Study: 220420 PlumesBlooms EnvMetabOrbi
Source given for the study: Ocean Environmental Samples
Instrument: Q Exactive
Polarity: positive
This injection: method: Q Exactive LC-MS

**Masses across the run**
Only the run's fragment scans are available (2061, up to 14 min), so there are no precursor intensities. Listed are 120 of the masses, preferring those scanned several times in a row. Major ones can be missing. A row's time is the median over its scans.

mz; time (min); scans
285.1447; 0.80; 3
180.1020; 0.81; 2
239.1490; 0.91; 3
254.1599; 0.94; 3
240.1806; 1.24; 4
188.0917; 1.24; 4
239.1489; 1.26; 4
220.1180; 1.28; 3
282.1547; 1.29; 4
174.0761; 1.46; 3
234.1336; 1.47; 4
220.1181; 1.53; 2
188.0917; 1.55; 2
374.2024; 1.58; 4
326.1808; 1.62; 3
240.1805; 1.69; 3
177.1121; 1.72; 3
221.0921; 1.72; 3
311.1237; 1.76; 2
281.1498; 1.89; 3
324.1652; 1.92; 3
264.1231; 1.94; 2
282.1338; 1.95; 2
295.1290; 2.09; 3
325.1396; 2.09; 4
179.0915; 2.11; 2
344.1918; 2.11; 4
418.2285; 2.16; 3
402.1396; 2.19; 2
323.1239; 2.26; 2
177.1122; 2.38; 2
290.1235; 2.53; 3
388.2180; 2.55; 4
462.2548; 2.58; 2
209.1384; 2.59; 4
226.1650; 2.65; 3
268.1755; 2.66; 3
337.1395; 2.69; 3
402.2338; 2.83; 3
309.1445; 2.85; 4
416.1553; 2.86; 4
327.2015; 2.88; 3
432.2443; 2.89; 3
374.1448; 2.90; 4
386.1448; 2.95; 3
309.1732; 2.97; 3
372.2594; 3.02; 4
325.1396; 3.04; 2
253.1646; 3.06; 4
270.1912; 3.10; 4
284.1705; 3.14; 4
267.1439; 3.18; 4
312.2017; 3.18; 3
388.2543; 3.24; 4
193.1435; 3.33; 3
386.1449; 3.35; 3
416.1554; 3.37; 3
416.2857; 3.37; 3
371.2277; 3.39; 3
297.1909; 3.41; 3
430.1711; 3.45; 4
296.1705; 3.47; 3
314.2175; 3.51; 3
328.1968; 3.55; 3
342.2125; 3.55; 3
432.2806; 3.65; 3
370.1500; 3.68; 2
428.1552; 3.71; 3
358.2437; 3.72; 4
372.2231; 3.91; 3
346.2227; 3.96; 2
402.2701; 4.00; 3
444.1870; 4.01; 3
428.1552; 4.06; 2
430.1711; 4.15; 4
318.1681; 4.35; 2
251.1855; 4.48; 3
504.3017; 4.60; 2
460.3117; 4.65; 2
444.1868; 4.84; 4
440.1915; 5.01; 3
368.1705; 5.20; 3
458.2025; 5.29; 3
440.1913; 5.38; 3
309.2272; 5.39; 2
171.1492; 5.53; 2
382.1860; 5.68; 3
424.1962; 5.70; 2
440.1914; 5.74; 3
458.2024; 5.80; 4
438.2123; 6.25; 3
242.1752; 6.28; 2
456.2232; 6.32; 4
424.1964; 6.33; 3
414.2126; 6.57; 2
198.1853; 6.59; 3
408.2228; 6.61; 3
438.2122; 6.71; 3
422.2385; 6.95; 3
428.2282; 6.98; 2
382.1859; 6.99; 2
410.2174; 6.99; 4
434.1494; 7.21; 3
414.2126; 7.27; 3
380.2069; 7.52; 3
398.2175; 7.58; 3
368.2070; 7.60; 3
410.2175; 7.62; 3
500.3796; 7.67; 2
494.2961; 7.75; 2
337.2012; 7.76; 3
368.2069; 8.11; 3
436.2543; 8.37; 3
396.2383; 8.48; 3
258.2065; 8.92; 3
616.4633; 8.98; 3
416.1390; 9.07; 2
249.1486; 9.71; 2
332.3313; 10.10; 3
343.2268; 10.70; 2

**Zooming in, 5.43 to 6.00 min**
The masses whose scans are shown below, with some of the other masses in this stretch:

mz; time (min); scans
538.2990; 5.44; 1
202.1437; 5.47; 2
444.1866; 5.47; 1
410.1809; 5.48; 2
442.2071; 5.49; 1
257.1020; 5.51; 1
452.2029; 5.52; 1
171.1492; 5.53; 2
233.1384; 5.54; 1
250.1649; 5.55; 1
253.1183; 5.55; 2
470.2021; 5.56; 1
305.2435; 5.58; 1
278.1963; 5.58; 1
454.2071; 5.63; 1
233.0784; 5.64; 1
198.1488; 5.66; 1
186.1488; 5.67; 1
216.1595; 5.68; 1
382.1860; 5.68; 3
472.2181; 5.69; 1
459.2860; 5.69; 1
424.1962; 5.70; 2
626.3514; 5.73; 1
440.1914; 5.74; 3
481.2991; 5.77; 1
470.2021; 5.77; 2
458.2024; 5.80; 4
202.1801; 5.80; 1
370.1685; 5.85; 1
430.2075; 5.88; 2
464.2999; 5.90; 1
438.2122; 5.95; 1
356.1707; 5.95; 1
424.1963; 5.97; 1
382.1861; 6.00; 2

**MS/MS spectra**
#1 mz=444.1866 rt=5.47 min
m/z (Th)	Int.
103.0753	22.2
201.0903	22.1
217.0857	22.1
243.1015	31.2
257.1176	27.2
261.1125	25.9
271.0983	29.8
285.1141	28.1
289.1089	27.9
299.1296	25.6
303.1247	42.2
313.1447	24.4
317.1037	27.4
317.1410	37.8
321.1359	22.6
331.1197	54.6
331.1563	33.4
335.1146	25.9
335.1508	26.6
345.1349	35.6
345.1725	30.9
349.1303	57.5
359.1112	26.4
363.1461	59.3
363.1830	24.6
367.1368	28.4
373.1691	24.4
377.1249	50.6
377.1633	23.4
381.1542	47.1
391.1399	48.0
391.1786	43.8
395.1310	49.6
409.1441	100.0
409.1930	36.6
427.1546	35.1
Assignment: The ion is C20H30NO10+. A better scan would help confirm this.

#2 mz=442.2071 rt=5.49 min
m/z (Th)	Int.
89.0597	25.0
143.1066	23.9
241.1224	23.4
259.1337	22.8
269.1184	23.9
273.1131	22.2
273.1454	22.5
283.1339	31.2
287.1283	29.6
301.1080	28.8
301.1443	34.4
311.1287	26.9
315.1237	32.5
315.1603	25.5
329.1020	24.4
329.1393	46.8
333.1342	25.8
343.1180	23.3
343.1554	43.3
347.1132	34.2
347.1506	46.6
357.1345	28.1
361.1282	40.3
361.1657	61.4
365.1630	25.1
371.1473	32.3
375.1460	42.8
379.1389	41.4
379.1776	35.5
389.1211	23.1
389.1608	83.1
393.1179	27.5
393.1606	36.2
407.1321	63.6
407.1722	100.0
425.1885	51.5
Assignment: Ion C21H32NO9+, likely [M+NH4]+ of C21H28O9; structure open.
Peaks: 389.1608 C21H25O7+ loss of 2 H2O + NH3; 379.1389 C19H23O8+; 361.1657 C20H25O6+; 361.1282 C19H21O7+; 357.1345 C20H21O6+; 347.1132 C18H19O7+; 343.1554 C20H23O5+; 343.1180 C19H19O6+; 333.1342 C18H21O6+; 329.1393 C19H21O5+; 329.1020 C18H17O6+; 315.1603 C19H23O4+; 315.1237 C18H19O5+; 311.1287 C19H19O4+; 301.1443 C18H21O4+; 283.1339 C18H19O3+; 259.1337 C16H19O3+; 241.1224 C16H17O2+; 143.1066 C8H15O2+; 89.0597 C4H9O2+

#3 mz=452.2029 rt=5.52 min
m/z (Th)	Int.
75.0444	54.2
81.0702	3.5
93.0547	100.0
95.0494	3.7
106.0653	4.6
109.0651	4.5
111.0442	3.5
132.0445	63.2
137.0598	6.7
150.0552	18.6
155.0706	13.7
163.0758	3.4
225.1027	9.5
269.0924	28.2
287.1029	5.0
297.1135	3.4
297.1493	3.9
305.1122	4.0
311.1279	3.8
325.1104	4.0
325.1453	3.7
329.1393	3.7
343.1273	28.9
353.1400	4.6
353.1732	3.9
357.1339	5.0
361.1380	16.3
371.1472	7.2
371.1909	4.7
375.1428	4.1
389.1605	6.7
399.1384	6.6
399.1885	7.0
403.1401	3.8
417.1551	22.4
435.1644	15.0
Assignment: Ion C21H30N3O8+, likely [M+NH4]+ of C21H26N2O8; structure open. Likely class: Benzene and substituted derivatives.
Peaks: 357.1339 C20H21O6+; 343.1273 C15H21NO8+•; 287.1029 C15H15N2O4+; 225.1027 C14H13N2O+; 155.0706 C8H11O3+; 150.0552 C8H8NO2+; 137.0598 C8H9O2+; 132.0445 C8H6NO+; 109.0651 C7H9O+; 106.0653 C7H8N+; 93.0547 C3H9O3+; 75.0444 C3H7O2+
Candidates for C21H26N2O8 [M+NH4]+, with the chance of each: O=C(Nc1ccc(Cc2ccc(NC(=O)OCC(O)CO)cc2)cc1)OCC(O)CO (in silico) (21%); O=C(Nc1ccc(Cc2ccc(NC(=O)OC(CO)CO)cc2)cc1)OC(CO)CO (6%); something else (73%)

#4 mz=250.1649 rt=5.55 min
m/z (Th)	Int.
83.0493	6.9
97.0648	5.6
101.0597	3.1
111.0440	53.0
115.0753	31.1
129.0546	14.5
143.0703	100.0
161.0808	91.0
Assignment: Ion C11H24NO5+, likely [M+NH4]+ of C11H20O5; structure open.
Peaks: 161.0808 C7H13O4+ loss of C4H11NO; 129.0546 C6H9O3+; 115.0753 C6H11O2+; 111.0440 C6H7O2+; 97.0648 C6H9O+; 83.0493 C5H7O+
Candidates for C11H20O5 [M+NH4]+, with the chance of each: 7-(4-hydroxybutoxy)-7-oxoheptanoic acid, O=C(O)CCCCCC(=O)OCCCCO (11%); 6-O-(4-hydroxybutyl) 1-O-methyl hexanedioate, COC(=O)CCCCC(=O)OCCCCO (8%); something else (81%)

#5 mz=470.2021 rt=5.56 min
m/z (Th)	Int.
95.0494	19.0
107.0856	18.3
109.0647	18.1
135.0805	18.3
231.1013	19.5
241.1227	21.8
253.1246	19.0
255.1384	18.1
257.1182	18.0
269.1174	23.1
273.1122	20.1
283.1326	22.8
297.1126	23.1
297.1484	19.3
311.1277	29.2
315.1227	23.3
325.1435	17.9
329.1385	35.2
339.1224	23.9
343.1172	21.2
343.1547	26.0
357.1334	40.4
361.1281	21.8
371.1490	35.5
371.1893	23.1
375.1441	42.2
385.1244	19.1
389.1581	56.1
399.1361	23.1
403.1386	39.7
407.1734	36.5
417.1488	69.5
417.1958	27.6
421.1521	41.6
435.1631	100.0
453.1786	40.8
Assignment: Ion C22H32NO10+, likely [M+NH4]+ of C22H28O10; structure open.
Peaks: 403.1386 C21H23O8+; 375.1441 C20H23O7+; 371.1490 C21H23O6+; 361.1281 C19H21O7+; 357.1334 C20H21O6+; 343.1547 C20H23O5+; 343.1172 C19H19O6+; 339.1224 C20H19O5+; 329.1385 C19H21O5+; 325.1435 C20H21O4+; 311.1277 C19H19O4+; 297.1484 C19H21O3+; 273.1122 C16H17O4+; 257.1182 C16H17O3+; 255.1384 C17H19O2+; 241.1227 C16H17O2+; 231.1013 C14H15O3+; 135.0805 C9H11O+; 109.0647 C7H9O+; 107.0856 C8H11+; 95.0494 C6H7O+

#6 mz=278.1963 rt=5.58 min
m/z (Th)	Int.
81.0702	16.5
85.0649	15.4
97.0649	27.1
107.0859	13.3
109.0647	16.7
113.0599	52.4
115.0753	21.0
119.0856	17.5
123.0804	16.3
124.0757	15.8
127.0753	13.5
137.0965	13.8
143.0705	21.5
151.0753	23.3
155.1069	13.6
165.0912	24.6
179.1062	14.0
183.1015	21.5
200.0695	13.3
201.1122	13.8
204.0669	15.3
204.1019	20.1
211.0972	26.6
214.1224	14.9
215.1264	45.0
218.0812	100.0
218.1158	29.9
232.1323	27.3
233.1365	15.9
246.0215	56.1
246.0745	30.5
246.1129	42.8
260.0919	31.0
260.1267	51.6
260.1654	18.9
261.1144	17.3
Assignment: Tentative composition C13H28NO5+. Another ion of the same compound would help confirm this.

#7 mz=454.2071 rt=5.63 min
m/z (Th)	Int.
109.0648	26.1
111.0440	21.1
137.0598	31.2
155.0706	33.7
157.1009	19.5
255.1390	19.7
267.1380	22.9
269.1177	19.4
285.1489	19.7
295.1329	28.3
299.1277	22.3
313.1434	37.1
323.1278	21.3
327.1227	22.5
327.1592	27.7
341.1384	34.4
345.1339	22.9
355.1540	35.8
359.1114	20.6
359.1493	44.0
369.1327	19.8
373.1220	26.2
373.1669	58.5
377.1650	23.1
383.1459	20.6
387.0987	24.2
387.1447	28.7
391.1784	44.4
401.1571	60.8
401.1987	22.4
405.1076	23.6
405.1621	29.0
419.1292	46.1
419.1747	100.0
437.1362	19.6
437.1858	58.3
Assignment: The ion is C22H32NO9+. A better scan would help confirm this.

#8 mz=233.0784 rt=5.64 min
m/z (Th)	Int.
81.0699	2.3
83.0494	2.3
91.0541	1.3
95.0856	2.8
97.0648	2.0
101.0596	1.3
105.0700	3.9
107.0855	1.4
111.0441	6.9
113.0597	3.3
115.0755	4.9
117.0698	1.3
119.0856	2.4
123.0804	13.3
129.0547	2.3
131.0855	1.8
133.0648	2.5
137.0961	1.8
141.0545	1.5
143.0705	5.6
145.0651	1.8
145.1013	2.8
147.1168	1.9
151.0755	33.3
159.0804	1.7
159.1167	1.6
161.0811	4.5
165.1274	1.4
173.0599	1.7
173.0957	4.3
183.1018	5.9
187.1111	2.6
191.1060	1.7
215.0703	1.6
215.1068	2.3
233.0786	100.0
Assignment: Tentative composition C11H14NaO4+.
Peaks: 233.0786 C11H14NaO4+ precursor; 173.0599 C11H9O2+; 161.0811 C7H13O4+ loss of C4HNa; 159.0804 C11H11O+; 151.0755 C9H11O2+ loss of C2H3NaO2; 145.0651 C10H9O+; 143.0705 C7H11O3+ loss of C4H3NaO; 141.0545 C7H9O3+ loss of C4H5NaO; 137.0961 C9H13O+ loss of C2HNaO3; 133.0648 C9H9O+; 131.0855 C10H11+; 129.0547 C6H9O3+; 123.0804 C8H11O+; 119.0856 C9H11+; 115.0755 C6H11O2+; 113.0597 C6H9O2+; 111.0441 C6H7O2+; 107.0855 C8H11+; 105.0700 C8H9+; 97.0648 C6H9O+; 95.0856 C7H11+; 83.0494 C5H7O+; 81.0699 C6H9+

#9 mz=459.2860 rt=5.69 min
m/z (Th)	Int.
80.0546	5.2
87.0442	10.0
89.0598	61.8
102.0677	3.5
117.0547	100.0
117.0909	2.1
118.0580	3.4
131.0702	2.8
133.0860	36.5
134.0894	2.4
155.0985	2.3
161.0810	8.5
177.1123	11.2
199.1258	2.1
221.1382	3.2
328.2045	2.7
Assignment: Small ions: 161.0810 C7H13O4+, 133.0860 C6H13O3+, 117.0547 C5H9O3+, 89.0598 C4H9O2+, 87.0442 C4H7O2+. Often a marker: 133.0860 (polyethylene glycol unit), 89.0598 (polyethylene glycol unit); isomers are possible. Candidate ion formulas, none certain: C24H44O6P+, score 0.09.

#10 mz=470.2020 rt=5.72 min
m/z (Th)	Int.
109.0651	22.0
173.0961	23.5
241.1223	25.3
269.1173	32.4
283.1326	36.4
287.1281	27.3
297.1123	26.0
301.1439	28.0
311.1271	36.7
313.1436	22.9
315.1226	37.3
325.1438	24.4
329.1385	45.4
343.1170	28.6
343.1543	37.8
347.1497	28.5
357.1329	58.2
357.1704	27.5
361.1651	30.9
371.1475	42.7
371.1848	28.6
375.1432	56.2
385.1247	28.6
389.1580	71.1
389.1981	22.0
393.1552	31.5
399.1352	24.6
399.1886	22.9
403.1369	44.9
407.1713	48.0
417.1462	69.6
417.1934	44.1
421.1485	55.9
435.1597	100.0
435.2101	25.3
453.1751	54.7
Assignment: The ion is C22H32NO10+.
Peaks: 453.1751 C22H29O10+ loss of NH3; 421.1485 C21H25O9+; 407.1713 C21H27O8+ loss of CH5NO2; 399.1886 C19H29NO8+•; 393.1552 C20H25O8+ loss of C2H7NO2; 375.1432 C20H23O7+; 361.1651 C20H25O6+; 357.1704 C21H25O5+; 357.1329 C20H21O6+; 347.1497 C19H23O6+; 343.1543 C20H23O5+; 343.1170 C19H19O6+; 329.1385 C19H21O5+; 325.1438 C20H21O4+; 313.1436 C19H21O4+; 311.1271 C19H19O4+; 301.1439 C18H21O4+; 287.1281 C17H19O4+; 241.1223 C16H17O2+; 173.0961 C12H13O+; 109.0651 C7H9O+

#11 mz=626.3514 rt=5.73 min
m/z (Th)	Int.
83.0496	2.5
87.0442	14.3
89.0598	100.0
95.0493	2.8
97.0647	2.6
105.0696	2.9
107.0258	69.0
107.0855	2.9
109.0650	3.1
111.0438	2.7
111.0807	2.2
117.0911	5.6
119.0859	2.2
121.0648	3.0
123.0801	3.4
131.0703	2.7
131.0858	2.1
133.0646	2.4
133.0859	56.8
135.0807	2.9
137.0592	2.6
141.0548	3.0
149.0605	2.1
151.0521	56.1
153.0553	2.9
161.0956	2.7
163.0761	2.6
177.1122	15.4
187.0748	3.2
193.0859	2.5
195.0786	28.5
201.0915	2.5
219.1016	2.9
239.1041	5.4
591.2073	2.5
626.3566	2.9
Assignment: Tentatively OCCOCCOCCOCCOCCOCCOCCOCCOCCOCCOCCOCCOCCCl or a related isomer (C26H53ClO13, [M+NH4]+).
Peaks: 626.3566 C26H57ClNO13+ precursor; 239.1041 C10H20ClO4+; 195.0786 C8H16ClO3+; 177.1122 C8H17O4+; 151.0521 C6H12ClO2+; 133.0859 C6H13O3+; 117.0911 C6H13O2+; 107.0258 C4H8ClO+; 89.0598 C4H9O2+; 87.0442 C4H7O2+
Candidates for C26H53ClO13 [M+NH4]+, with the chance of each: OCCOCCOCCOCCOCCOCCOCCOCCOCCOCCOCCOCCOCCCl (43%); something else (57%)

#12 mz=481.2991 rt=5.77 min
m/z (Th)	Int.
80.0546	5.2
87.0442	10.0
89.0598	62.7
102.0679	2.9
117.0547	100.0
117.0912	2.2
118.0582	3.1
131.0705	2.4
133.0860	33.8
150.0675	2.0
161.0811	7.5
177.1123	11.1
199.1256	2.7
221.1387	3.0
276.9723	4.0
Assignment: Small ions: 161.0811 C7H13O4+, 133.0860 C6H13O3+, 117.0547 C5H9O3+, 89.0598 C4H9O2+, 87.0442 C4H7O2+. Often a marker: 133.0860 (polyethylene glycol unit), 89.0598 (polyethylene glycol unit); isomers are possible.

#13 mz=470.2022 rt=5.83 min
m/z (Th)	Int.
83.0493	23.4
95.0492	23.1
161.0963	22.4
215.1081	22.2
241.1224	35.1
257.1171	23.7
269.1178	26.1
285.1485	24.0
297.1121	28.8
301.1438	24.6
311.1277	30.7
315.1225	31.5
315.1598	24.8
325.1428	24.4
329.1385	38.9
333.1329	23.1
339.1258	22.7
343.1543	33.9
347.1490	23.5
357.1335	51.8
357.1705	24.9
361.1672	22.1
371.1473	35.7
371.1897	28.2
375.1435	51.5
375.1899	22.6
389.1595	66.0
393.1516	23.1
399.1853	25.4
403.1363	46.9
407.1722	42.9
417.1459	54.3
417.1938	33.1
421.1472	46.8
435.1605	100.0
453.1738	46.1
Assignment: The ion is C22H32NO10+.

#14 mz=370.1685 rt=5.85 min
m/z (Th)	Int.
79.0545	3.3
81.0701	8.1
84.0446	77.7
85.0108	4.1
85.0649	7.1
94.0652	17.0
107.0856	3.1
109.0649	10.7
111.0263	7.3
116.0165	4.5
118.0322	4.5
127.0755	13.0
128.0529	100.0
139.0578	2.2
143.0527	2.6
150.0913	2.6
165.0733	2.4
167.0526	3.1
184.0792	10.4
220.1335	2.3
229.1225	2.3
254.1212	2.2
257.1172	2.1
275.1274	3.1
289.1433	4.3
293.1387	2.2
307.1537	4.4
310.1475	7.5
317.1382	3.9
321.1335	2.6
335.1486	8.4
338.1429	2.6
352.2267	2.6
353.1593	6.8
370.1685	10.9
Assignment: Ion C18H28NO5S+, likely [M+H]+ of C18H27NO5S; structure open.
Peaks: 370.1685 C18H28NO5S+ precursor; 310.1475 C16H24NO3S+ loss of C2H4O2; 307.1537 C17H23O5+ loss of CH5NS; 289.1433 C17H21O4+; 184.0792 C9H14NOS+; 128.0529 C6H10NS+; 127.0755 C7H11O2+; 118.0322 C4H8NOS+; 116.0165 C4H6NOS+; 111.0263 C6H7S+; 109.0649 C7H9O+; 94.0652 C6H8N+; 85.0649 C5H9O+; 85.0108 C4H5S+; 84.0446 C4H6NO+; 81.0701 C6H9+

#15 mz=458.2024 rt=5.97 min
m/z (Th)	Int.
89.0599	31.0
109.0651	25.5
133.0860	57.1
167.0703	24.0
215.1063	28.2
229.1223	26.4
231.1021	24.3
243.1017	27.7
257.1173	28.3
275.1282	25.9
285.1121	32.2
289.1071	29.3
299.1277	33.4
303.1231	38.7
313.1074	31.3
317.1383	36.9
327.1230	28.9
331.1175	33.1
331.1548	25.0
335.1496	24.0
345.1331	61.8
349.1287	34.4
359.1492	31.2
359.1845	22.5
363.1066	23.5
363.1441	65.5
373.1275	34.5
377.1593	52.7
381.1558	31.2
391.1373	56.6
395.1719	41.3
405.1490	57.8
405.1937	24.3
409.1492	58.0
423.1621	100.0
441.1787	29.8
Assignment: Ion C21H32NO10+, likely [M+NH4]+ of C21H28O10; structure open.
Peaks: 409.1492 C20H25O9+; 381.1558 C19H25O8+ loss of C2H7NO2; 377.1593 C20H25O7+; 373.1275 C20H21O7+; 363.1441 C19H23O7+; 363.1066 C18H19O8+; 359.1492 C20H23O6+; 349.1287 C18H21O7+; 345.1331 C19H21O6+; 335.1496 C18H23O6+; 331.1548 C19H23O5+; 331.1175 C18H19O6+; 327.1230 C19H19O5+; 317.1383 C18H21O5+; 313.1074 C18H17O5+; 299.1277 C18H19O4+; 275.1282 C16H19O4+; 243.1017 C15H15O3+; 231.1021 C14H15O3+; 229.1223 C15H17O2+; 215.1063 C14H15O2+; 167.0703 C9H11O3+; 133.0860 C6H13O3+; 109.0651 C7H9O+; 89.0599 C4H9O2+

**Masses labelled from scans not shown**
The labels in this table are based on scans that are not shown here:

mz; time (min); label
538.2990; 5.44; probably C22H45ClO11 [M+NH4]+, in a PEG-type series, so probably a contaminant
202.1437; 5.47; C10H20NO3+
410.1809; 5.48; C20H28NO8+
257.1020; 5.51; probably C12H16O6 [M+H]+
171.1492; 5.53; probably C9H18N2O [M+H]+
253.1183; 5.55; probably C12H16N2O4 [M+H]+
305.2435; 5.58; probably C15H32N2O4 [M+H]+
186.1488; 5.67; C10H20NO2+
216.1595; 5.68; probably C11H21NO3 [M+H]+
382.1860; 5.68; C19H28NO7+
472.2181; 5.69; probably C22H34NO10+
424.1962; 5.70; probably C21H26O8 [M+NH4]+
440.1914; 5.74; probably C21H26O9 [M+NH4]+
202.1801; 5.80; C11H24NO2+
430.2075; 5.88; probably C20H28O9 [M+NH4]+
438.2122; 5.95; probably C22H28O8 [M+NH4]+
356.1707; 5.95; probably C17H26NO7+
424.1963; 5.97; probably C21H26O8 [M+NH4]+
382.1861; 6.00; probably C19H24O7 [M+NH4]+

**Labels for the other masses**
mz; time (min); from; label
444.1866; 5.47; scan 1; probably C20H30NO10+
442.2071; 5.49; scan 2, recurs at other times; probably C21H28O9 [M+NH4]+ (perhaps background, or a peak's tail)
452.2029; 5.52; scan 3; probably C21H26N2O8 [M+NH4]+
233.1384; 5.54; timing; probably [M+H]+ of the molecule that gives 250.1649 (C11H20O5)
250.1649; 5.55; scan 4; probably C11H20O5 [M+NH4]+
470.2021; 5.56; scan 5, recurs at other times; probably C22H28O10 [M+NH4]+ (perhaps background, or a peak's tail)
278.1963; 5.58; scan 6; tentatively C13H28NO5+
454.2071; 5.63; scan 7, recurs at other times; probably C22H32NO9+ (perhaps background, or a peak's tail)
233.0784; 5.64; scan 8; tentatively C11H14NaO4+
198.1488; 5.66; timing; probably [M+H-H2O]+ of the molecule that gives 216.1595 (C11H21NO3)
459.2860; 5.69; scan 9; unknown
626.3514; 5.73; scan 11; tentatively OCCOCCOCCOCCOCCOCCOCCOCCOCCOCCOCCOCCOCCCl or an isomer, C26H53ClO13 [M+NH4]+, usually a lab contaminant
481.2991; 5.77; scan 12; unknown
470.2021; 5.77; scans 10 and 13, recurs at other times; C22H32NO10+ (perhaps background, or a peak's tail)
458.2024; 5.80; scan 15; probably C21H28O10 [M+NH4]+
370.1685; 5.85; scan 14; probably C18H27NO5S [M+H]+
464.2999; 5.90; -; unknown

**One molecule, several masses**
- At 5.55 min, 2 masses probably come from one molecule, C11H20O5: 250.1649 [M+NH4]+ and 233.1384 [M+H]+.
- At 5.68 min, 2 masses probably come from one molecule, C11H21NO3: 216.1595 [M+H]+ and 198.1488 [M+H-H2O]+.